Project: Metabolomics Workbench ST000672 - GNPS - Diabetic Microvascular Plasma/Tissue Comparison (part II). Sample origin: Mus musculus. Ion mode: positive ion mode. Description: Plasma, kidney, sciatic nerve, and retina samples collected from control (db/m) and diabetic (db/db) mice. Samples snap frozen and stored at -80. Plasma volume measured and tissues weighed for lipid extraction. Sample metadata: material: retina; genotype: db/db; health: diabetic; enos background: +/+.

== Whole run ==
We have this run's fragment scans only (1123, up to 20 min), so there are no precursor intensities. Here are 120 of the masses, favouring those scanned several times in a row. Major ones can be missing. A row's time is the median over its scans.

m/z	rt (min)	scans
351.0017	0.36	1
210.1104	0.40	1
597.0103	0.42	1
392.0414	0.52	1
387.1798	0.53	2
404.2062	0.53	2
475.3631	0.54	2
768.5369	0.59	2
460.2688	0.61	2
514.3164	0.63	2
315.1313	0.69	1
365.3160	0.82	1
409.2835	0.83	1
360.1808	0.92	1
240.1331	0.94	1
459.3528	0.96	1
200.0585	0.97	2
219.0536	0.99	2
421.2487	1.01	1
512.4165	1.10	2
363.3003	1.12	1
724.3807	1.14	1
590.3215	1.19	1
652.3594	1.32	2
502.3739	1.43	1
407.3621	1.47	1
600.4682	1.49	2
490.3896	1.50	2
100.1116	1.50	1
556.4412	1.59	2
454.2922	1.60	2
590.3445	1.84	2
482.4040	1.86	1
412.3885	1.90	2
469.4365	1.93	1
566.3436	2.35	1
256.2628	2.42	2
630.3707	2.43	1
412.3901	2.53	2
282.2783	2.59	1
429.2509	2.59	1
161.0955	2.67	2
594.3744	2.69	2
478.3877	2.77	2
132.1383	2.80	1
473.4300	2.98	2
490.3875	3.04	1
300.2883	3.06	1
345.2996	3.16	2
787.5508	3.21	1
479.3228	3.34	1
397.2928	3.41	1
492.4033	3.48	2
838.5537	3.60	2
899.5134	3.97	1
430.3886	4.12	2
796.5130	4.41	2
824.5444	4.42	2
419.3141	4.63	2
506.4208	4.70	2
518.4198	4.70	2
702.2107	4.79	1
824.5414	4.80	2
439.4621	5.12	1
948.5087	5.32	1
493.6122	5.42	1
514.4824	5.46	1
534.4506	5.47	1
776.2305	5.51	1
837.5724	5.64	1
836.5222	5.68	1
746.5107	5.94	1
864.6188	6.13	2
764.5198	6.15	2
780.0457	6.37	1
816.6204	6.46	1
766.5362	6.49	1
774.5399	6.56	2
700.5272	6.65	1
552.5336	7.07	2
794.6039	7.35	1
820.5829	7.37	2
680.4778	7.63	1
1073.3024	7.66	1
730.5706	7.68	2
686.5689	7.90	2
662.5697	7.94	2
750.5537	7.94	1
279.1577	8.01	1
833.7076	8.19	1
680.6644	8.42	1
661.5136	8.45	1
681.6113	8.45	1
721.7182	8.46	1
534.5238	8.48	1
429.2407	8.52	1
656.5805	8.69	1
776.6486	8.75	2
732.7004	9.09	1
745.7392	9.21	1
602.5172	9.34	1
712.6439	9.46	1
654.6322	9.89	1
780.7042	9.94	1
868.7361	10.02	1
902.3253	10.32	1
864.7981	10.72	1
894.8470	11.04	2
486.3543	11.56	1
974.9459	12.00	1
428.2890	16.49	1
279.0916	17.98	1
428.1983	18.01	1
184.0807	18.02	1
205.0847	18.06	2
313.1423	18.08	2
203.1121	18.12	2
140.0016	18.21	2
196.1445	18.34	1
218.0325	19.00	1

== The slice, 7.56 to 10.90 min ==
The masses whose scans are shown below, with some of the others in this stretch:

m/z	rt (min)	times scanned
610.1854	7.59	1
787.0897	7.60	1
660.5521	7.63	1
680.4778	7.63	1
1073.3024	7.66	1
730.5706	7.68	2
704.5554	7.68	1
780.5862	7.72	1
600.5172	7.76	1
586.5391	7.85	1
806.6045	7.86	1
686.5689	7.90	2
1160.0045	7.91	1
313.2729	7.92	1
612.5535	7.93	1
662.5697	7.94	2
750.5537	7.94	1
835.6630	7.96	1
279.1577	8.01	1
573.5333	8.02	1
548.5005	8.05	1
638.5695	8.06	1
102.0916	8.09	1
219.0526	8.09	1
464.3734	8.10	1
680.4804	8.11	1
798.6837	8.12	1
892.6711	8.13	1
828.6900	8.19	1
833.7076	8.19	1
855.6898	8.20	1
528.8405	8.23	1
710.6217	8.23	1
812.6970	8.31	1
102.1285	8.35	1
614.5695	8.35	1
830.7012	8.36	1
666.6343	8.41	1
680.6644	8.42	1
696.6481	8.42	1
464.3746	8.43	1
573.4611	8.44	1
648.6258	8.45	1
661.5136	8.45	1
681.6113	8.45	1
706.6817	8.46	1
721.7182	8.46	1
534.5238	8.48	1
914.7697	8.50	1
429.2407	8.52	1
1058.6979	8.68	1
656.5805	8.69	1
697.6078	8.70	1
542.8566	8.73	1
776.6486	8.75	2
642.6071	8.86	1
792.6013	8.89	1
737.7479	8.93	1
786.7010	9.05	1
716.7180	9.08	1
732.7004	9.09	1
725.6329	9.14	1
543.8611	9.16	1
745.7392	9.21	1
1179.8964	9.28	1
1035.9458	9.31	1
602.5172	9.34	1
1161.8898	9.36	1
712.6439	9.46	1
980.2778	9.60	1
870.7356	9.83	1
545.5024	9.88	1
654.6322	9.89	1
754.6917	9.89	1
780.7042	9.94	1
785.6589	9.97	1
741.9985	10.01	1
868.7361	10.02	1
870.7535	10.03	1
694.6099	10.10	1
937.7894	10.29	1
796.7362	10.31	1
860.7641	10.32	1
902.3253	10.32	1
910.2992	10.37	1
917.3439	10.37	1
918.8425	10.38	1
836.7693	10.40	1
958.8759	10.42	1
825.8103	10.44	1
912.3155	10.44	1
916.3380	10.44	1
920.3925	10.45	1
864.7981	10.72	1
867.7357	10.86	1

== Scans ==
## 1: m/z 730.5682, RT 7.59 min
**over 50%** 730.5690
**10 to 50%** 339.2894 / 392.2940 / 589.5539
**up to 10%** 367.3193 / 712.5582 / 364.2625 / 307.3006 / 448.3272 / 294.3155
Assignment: Likely formula C41H80NO7P ([M+H]+, ion C41H81NO7P+). Estimated probability 0.99. Likely class: Glycerophospholipids.
Peak assignments:
m/z 307.3006 C21H39O+
m/z 339.2894 C21H39O3+
m/z 367.3193 C23H43O3+
m/z 589.5539 C39H73O3+
m/z 712.5582 C41H79NO6P+ (H2O lost)
m/z 730.5690 C41H81NO7P+ precursor

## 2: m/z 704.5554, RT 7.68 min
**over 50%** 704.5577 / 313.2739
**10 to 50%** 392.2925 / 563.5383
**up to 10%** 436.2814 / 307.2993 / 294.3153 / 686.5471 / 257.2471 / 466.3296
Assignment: Likely formula C39H78NO7P ([M+H]+, ion C39H79NO7P+). Estimated probability 1.00. Likely class: Glycerophospholipids.
Peak assignments:
m/z 294.3153 C20H40N+
m/z 307.2993 C21H39O+
m/z 313.2739 C19H37O3+
m/z 392.2925 C20H43NO4P+
m/z 436.2814 C21H43NO6P+
m/z 563.5383 C37H71O3+
m/z 686.5471 C39H77NO6P+ (H2O lost)
m/z 704.5577 C39H79NO7P+ precursor

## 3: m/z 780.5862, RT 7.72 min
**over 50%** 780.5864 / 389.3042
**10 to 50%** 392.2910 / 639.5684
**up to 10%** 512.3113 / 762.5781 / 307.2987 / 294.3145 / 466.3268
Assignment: A weak lead: PE O-40:5, C45H82NO7P, [M+H]+. Estimated probability 0.52.
Peak assignments:
m/z 389.3042 C25H41O3+
m/z 392.2910 C20H43NO4P+
m/z 512.3113 C27H47NO6P+
m/z 639.5684 C43H75O3+
m/z 762.5781 C45H81NO6P+ (H2O lost)
m/z 780.5864 C45H83NO7P+ precursor

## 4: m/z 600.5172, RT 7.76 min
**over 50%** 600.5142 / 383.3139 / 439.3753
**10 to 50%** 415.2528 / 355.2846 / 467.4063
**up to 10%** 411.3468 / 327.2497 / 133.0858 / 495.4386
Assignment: Level 3: TG 32:0 | C35H66O6 | [M+NH4]+.
Peak assignments:
m/z 355.2846 C21H39O4+
m/z 383.3139 C23H43O4+
m/z 411.3468 C25H47O4+
m/z 439.3753 C27H51O4+
m/z 467.4063 C29H55O4+
m/z 495.4386 C31H59O4+
m/z 600.5142 C35H70NO6+ precursor

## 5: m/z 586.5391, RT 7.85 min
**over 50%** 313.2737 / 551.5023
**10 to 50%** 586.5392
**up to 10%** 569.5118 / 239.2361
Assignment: Level 3: DG 16:0_16:0 | C35H68O5 | [M+NH4]+.
Peak assignments:
m/z 313.2737 C19H37O3+
m/z 551.5023 C35H67O4+ (H2O + NH3 lost)
m/z 569.5118 C35H69O5+ (NH3 lost)
m/z 586.5392 C35H72NO5+ precursor

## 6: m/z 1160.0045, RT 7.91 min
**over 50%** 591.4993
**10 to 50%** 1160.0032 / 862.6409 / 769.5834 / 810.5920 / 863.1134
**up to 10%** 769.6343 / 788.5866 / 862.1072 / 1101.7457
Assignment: Comes out with scan 5, and together they fit one molecule, C35H68O5, as [M+NH4]+ there and [2M+Na]+ here. The ion is then C70H136NaO10+.

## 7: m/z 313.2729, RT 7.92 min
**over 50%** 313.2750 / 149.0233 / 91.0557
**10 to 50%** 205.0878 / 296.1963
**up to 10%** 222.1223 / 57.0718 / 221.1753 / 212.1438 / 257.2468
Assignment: Tentative composition C19H37O3+. May be an in-source fragment.

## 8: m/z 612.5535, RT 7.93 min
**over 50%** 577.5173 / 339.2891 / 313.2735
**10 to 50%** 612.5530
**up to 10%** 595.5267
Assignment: Lipid: DG 16:0_18:1 (C37H70O5, [M+NH4]+). Double-bond positions are not determined.
Peak assignments:
m/z 313.2735 C19H37O3+
m/z 339.2891 C21H39O3+
m/z 577.5173 C37H69O4+ (H2O + NH3 lost)
m/z 595.5267 C37H71O5+ (NH3 lost)
m/z 612.5530 C37H74NO5+ precursor

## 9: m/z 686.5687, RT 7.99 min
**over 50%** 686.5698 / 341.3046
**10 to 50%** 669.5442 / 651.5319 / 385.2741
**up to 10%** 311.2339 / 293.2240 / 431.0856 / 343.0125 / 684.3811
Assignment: DG 18:0_22:6, C43H72O5, [M+NH4]+; diacylglycerol by its class-specific fragments. Chain lengths come from the fragments; sn-positions and double-bond positions are open.
Peak assignments:
m/z 293.2240 C22H29+
m/z 341.3046 C21H41O3+
m/z 385.2741 C25H37O3+
m/z 651.5319 C43H71O4+ (H2O + NH3 lost)
m/z 669.5442 C43H73O5+ (NH3 lost)
m/z 686.5698 C43H76NO5+ precursor

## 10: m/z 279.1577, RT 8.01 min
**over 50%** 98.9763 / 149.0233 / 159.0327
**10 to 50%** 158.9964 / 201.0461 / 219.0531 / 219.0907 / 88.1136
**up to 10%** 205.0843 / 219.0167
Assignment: Tentative composition C16H23O4+. May be an in-source fragment. Much of the strong signal is not assigned to this ion.

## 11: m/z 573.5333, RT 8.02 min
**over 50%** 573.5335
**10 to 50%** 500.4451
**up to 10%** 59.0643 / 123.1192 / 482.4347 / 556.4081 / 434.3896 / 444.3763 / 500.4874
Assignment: Candidate ion formulas, none certain: C37H69N2O2+, score 0.26.

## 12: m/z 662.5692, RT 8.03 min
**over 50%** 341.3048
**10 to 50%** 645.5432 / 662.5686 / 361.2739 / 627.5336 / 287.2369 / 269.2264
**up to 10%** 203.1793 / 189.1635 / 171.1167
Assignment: diacylglycerol; DG 18:0_20:4; C41H72O5; [M+NH4]+.
Peak assignments:
m/z 203.1793 C15H23+
m/z 269.2264 C20H29+
m/z 287.2369 C20H31O+
m/z 341.3048 C21H41O3+
m/z 361.2739 C23H37O3+
m/z 627.5336 C41H71O4+ (H2O + NH3 lost)
m/z 645.5432 C41H73O5+ (NH3 lost)
m/z 662.5686 C41H76NO5+ precursor

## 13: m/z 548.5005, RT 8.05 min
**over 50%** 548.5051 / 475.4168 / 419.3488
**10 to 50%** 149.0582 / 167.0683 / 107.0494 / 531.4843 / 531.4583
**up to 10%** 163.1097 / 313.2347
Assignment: [M+NH4]+ of C35H62O3; probably Irganox 1076, CCCCCCCCCCCCCCCCCCOC(=O)CCc1cc(C(C)(C)C)c(O)c(C(C)(C)C)c1 or a near isomer. Estimated probability 0.70. Likely class: Fatty Acyls. A better scan would help confirm this.
Peak assignments:
m/z 107.0494 C7H7O+
m/z 419.3488 C27H47O3+
m/z 475.4168 C31H55O3+ (C4H11N lost)
m/z 548.5051 C35H66NO3+ precursor

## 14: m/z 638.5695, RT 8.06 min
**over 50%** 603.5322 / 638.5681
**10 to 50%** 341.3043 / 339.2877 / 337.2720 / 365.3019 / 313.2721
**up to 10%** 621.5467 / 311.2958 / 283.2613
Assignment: [M+NH4]+ of DG 36:2, C39H72O5 (rule-based lipid annotation).
Peak assignments:
m/z 313.2721 C19H37O3+
m/z 337.2720 C21H37O3+
m/z 339.2877 C21H39O3+
m/z 341.3043 C21H41O3+
m/z 603.5322 C39H71O4+ (H2O + NH3 lost)
m/z 621.5467 C39H73O5+ (NH3 lost)
m/z 638.5681 C39H76NO5+ precursor

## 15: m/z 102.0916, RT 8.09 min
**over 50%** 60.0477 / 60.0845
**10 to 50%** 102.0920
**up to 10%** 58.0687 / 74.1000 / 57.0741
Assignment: Tentative composition C5H12NO+.

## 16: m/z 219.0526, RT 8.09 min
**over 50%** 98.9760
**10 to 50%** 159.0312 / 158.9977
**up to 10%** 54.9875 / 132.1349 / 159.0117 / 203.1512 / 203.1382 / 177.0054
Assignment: Reads as metal adduct ion. Estimated probability 0.60.

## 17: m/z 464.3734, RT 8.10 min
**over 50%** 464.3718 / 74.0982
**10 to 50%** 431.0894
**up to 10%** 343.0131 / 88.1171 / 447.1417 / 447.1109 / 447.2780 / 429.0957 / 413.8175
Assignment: Tentative composition C28H50NO4+. A better scan would help confirm this.

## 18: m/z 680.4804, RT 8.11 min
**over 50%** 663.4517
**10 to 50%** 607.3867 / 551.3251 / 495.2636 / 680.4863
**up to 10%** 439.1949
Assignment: [M+NH4]+ of C42H63O4P; probably Tris(2,4-di-tert-butylphenyl)phosphate, CC(C)(C)c1ccc(OP(=O)(Oc2ccc(C(C)(C)C)cc2C(C)(C)C)Oc2ccc(C(C)(C)C)cc2C(C)(C)C)c(C(C)(C)C)c1 or a near isomer. Estimated probability 0.78. Likely class: Organic phosphoric acids and derivatives.
Structure candidates for C42H63O4P [M+NH4]+, most likely first:
Tris(2,4-di-tert-butylphenyl)phosphate, CC(C)(C)c1ccc(OP(=O)(Oc2ccc(C(C)(C)C)cc2C(C)(C)C)Oc2ccc(C(C)(C)C)cc2C(C)(C)C)c(C(C)(C)C)c1, p=36%
tris(3,5-ditert-butylphenyl) phosphate, CC(C)(C)c1cc(OP(=O)(Oc2cc(C(C)(C)C)cc(C(C)(C)C)c2)Oc2cc(C(C)(C)C)cc(C(C)(C)C)c2)cc(C(C)(C)C)c1, p=4%
something else, p=60%
Peak assignments:
m/z 495.2636 C30H40O4P+
m/z 551.3251 C34H48O4P+
m/z 607.3867 C38H56O4P+ (C4H11N lost)
m/z 663.4517 C42H64O4P+ (NH3 lost)
m/z 680.4863 C42H67NO4P+ precursor

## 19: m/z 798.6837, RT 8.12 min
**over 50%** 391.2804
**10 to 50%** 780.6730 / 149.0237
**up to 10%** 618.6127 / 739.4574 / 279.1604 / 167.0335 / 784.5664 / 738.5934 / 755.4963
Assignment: The ion is C47H92NO8+. A better scan would help confirm this.

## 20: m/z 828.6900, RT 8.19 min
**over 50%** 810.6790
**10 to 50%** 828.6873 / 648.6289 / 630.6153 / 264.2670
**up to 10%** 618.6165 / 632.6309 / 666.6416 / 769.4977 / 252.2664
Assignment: Likely formula C48H93NO9 ([M+H]+, ion C48H94NO9+). Estimated probability 1.00. Likely class: Sphingolipids.
Peak assignments:
m/z 264.2670 C18H34N+
m/z 618.6165 C41H80NO2+
m/z 630.6153 C42H80NO2+
m/z 648.6289 C42H82NO3+
m/z 810.6790 C48H92NO8+ (H2O lost)
m/z 828.6873 C48H94NO9+ precursor

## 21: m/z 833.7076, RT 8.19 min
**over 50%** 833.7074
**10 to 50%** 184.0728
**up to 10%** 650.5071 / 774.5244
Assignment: Tentative composition C47H98N2O7P+. Estimated probability 0.82.
Peak assignments:
m/z 184.0728 C5H15NO4P+
m/z 833.7074 C47H98N2O7P+ precursor

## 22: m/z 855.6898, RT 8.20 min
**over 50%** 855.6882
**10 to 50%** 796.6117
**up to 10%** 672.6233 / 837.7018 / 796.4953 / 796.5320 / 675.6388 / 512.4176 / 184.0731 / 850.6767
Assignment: The ion is C47H97N2NaO7P+.

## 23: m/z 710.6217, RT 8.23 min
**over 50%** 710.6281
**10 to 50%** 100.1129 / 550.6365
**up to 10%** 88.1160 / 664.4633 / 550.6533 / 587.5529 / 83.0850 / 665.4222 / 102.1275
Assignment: By mass alone: 102.1275 C6H16N+, 100.1129 C6H14N+, 83.0850 C6H11+.

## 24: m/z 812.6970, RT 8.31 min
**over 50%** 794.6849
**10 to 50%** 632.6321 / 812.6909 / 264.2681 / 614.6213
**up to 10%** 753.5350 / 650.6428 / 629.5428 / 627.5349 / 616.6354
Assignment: Likely formula C48H93NO8 ([M+H]+, ion C48H94NO8+). Estimated probability 1.00. Likely class: Sphingolipids.
Peak assignments:
m/z 264.2681 C18H34N+
m/z 614.6213 C42H80NO+
m/z 632.6321 C42H82NO2+
m/z 650.6428 C42H84NO3+
m/z 794.6849 C48H92NO7+ (H2O lost)
m/z 812.6909 C48H94NO8+ precursor

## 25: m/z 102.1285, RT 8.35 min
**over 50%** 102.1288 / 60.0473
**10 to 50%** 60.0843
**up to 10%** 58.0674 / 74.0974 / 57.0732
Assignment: Tentative composition C6H16N+.

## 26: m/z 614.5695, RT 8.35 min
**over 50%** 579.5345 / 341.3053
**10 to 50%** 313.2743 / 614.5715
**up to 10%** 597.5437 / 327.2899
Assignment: Lipid: DG 16:0_18:0 (C37H72O5, [M+NH4]+). Branching and the place of the chain on the backbone are not determined.
Peak assignments:
m/z 313.2743 C19H37O3+
m/z 327.2899 C20H39O3+
m/z 341.3053 C21H41O3+
m/z 579.5345 C37H71O4+ (H2O + NH3 lost)
m/z 597.5437 C37H73O5+ (NH3 lost)
m/z 614.5715 C37H76NO5+ precursor

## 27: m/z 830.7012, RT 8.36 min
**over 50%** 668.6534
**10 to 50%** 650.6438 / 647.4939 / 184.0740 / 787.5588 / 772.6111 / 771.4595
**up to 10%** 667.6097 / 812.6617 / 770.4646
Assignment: Likely formula C48H95NO9 ([M+H]+, ion C48H96NO9+). Estimated probability 0.80.
Peak assignments:
m/z 650.6438 C42H84NO3+
m/z 668.6534 C42H86NO4+

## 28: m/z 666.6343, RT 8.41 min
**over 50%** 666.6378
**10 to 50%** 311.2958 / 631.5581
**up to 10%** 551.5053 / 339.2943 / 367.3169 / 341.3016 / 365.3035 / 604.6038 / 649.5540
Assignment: Tentative composition C42H84NO4+. A better scan would help confirm this. Estimated probability 0.84.
Peak assignments:
m/z 311.2958 C20H39O2+
m/z 365.3035 C23H41O3+
m/z 551.5053 C35H67O4+
m/z 604.6038 C40H78NO2+ (C2H6O2 lost)
m/z 666.6378 C42H84NO4+ precursor

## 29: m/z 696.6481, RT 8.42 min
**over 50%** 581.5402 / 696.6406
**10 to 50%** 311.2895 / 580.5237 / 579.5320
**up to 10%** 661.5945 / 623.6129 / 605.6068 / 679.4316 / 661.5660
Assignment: Tentative composition C43H86NO5+. A better scan would help confirm this. Estimated probability 0.68.
Structure candidates for C43H85NO5 [M+H]+, most likely first:
CC(C)CCC(COC(=O)CCCCCCCC(CCCCCCCC(=O)OCC(CCC(C)C)C(C)C)OCCCCN(C)C)C(C)C, p=18%
something else, p=82%
Peak assignments:
m/z 579.5320 C37H71O4+

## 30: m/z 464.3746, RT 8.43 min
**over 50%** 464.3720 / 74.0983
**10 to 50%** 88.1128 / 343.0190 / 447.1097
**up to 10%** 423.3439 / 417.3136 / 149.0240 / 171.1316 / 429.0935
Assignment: Tentative composition C28H50NO4+. A better scan would help confirm this.

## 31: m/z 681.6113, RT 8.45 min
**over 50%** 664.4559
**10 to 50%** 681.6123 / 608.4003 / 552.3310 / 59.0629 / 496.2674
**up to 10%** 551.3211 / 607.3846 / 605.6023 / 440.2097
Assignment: Tentative composition C41H81N2O5+. This ion alone may not settle the call.

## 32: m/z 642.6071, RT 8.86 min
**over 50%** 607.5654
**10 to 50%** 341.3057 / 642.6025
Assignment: Tentative composition C39H80NO5+.
Peak assignments:
m/z 341.3057 C21H41O3+
m/z 607.5654 C39H75O4+ (H2O + NH3 lost)
m/z 642.6025 C39H80NO5+ precursor

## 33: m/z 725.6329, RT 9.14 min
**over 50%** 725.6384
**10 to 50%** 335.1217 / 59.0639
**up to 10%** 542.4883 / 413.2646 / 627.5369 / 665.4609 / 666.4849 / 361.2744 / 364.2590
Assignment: Tentative composition C43H85N2O6+. This ion alone may not settle the call.

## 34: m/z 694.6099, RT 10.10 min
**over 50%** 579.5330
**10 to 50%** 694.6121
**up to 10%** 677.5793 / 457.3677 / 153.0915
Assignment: Candidate ion formulas, none certain: C46H80NO3+, score 0.53.

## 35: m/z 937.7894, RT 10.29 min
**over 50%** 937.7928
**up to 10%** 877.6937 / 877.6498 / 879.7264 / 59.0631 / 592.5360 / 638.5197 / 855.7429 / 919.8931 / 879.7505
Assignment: Tentative composition C59H105N2O6+. This ion alone may not settle the call. Estimated probability 0.67.
Peak assignments:
m/z 592.5360 C40H68N2O+•
m/z 638.5197 C37H70N2O6+•
m/z 855.7429 C55H99O6+ (C4H6N2 lost)
m/z 879.7264 C56H97NO6+•
m/z 879.7505 C56H99N2O5+ (C3H6O lost)
m/z 937.7928 C59H105N2O6+ precursor

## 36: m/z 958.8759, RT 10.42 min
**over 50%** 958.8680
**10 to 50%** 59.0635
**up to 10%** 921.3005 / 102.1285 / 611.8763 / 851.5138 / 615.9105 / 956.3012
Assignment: Tentative composition C61H116NO6+.

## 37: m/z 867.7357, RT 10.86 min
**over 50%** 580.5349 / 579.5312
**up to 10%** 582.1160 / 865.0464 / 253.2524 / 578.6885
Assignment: Tentative composition C56H99O6+.

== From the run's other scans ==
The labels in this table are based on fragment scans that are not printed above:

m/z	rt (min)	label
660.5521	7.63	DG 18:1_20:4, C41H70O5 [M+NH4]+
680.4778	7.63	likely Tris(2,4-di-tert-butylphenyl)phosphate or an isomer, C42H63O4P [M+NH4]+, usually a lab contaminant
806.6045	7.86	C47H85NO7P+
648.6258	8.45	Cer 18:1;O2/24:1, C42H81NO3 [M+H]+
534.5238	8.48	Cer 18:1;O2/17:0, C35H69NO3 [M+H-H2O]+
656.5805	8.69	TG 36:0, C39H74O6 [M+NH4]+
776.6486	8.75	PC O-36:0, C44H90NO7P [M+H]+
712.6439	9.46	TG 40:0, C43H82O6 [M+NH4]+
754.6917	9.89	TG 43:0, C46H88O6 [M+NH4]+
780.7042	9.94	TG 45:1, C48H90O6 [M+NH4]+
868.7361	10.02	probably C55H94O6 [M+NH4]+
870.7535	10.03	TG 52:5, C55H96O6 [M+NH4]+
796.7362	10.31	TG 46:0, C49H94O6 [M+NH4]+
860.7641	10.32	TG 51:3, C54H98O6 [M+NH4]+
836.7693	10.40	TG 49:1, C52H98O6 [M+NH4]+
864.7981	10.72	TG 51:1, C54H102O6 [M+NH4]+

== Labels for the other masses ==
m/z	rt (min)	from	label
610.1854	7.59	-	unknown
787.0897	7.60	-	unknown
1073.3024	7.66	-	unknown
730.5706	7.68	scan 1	probably C41H80NO7P [M+H]+
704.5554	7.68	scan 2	probably C39H78NO7P [M+H]+
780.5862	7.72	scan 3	tentatively PE O-40:5, C45H82NO7P [M+H]+
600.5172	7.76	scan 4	TG 32:0, C35H66O6 [M+NH4]+
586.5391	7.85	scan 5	DG 16:0_16:0, C35H68O5 [M+NH4]+
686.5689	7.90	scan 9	DG 18:0_22:6, C43H72O5 [M+NH4]+
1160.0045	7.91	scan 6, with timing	probably [2M+Na]+ of the molecule that gives 586.5391 (DG 16:0_16:0)
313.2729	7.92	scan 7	tentatively C19H37O3+
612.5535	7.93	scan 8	DG 16:0_18:1, C37H70O5 [M+NH4]+
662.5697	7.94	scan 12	DG 18:0_20:4, C41H72O5 [M+NH4]+
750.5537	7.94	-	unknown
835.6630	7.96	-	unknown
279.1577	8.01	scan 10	tentatively C16H23O4+ (the spectrum may be mixed)
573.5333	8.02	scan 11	unknown
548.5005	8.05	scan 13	likely Irganox 1076 or an isomer, C35H62O3 [M+NH4]+, usually a lab contaminant
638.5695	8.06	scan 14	DG 36:2, C39H72O5 [M+NH4]+
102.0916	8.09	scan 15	tentatively C5H12NO+
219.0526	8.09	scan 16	probably a metal adduct ion
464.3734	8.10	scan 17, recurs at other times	tentatively C28H50NO4+ (perhaps background, or a peak's tail)
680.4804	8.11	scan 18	likely Tris(2,4-di-tert-butylphenyl)phosphate or an isomer, C42H63O4P [M+NH4]+, usually a lab contaminant
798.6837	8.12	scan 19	probably C47H92NO8+
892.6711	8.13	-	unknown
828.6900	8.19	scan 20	probably C48H93NO9 [M+H]+
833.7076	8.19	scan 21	tentatively C47H98N2O7P+
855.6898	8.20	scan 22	probably C47H97N2NaO7P+
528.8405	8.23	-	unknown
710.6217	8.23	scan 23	unknown
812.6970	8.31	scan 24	probably C48H93NO8 [M+H]+
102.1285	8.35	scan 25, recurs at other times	tentatively C6H16N+ (perhaps background, or a peak's tail)
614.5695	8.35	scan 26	DG 16:0_18:0, C37H72O5 [M+NH4]+
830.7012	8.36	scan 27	probably C48H95NO9 [M+H]+
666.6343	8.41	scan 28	tentatively C42H84NO4+
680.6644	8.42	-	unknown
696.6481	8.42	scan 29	tentatively C43H86NO5+
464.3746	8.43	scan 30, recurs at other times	tentatively C28H50NO4+ (perhaps background, or a peak's tail)
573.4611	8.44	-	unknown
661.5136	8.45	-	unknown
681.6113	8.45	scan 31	tentatively C41H81N2O5+
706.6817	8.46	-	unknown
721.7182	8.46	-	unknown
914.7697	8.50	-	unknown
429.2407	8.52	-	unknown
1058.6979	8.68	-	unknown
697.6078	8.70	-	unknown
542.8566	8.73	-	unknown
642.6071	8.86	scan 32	tentatively C39H80NO5+
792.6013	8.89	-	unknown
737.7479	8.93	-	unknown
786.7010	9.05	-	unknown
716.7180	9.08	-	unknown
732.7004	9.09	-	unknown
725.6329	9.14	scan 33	tentatively C43H85N2O6+
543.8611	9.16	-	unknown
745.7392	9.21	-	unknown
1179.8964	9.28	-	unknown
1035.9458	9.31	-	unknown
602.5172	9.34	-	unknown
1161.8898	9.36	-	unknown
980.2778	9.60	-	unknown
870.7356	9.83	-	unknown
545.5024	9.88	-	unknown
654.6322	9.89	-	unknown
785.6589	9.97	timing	probably [M+Na]+ of the molecule that gives 780.7042 (TG 45:1)
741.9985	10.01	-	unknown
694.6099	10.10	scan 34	unknown
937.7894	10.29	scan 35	tentatively C59H105N2O6+
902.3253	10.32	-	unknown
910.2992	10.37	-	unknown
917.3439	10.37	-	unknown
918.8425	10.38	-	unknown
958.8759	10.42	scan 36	tentatively C61H116NO6+
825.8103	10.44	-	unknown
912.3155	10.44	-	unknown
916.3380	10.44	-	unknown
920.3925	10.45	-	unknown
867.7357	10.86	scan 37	tentatively C56H99O6+

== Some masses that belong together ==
- At 7.85 min, 2 masses probably come from one molecule, DG 16:0_16:0 (C35H68O5): 586.5391 [M+NH4]+ and 1160.0045 [2M+Na]+.
- At 9.94 min, 2 masses probably come from one molecule, TG 45:1 (C48H90O6): 780.7042 [M+NH4]+ and 785.6589 [M+Na]+.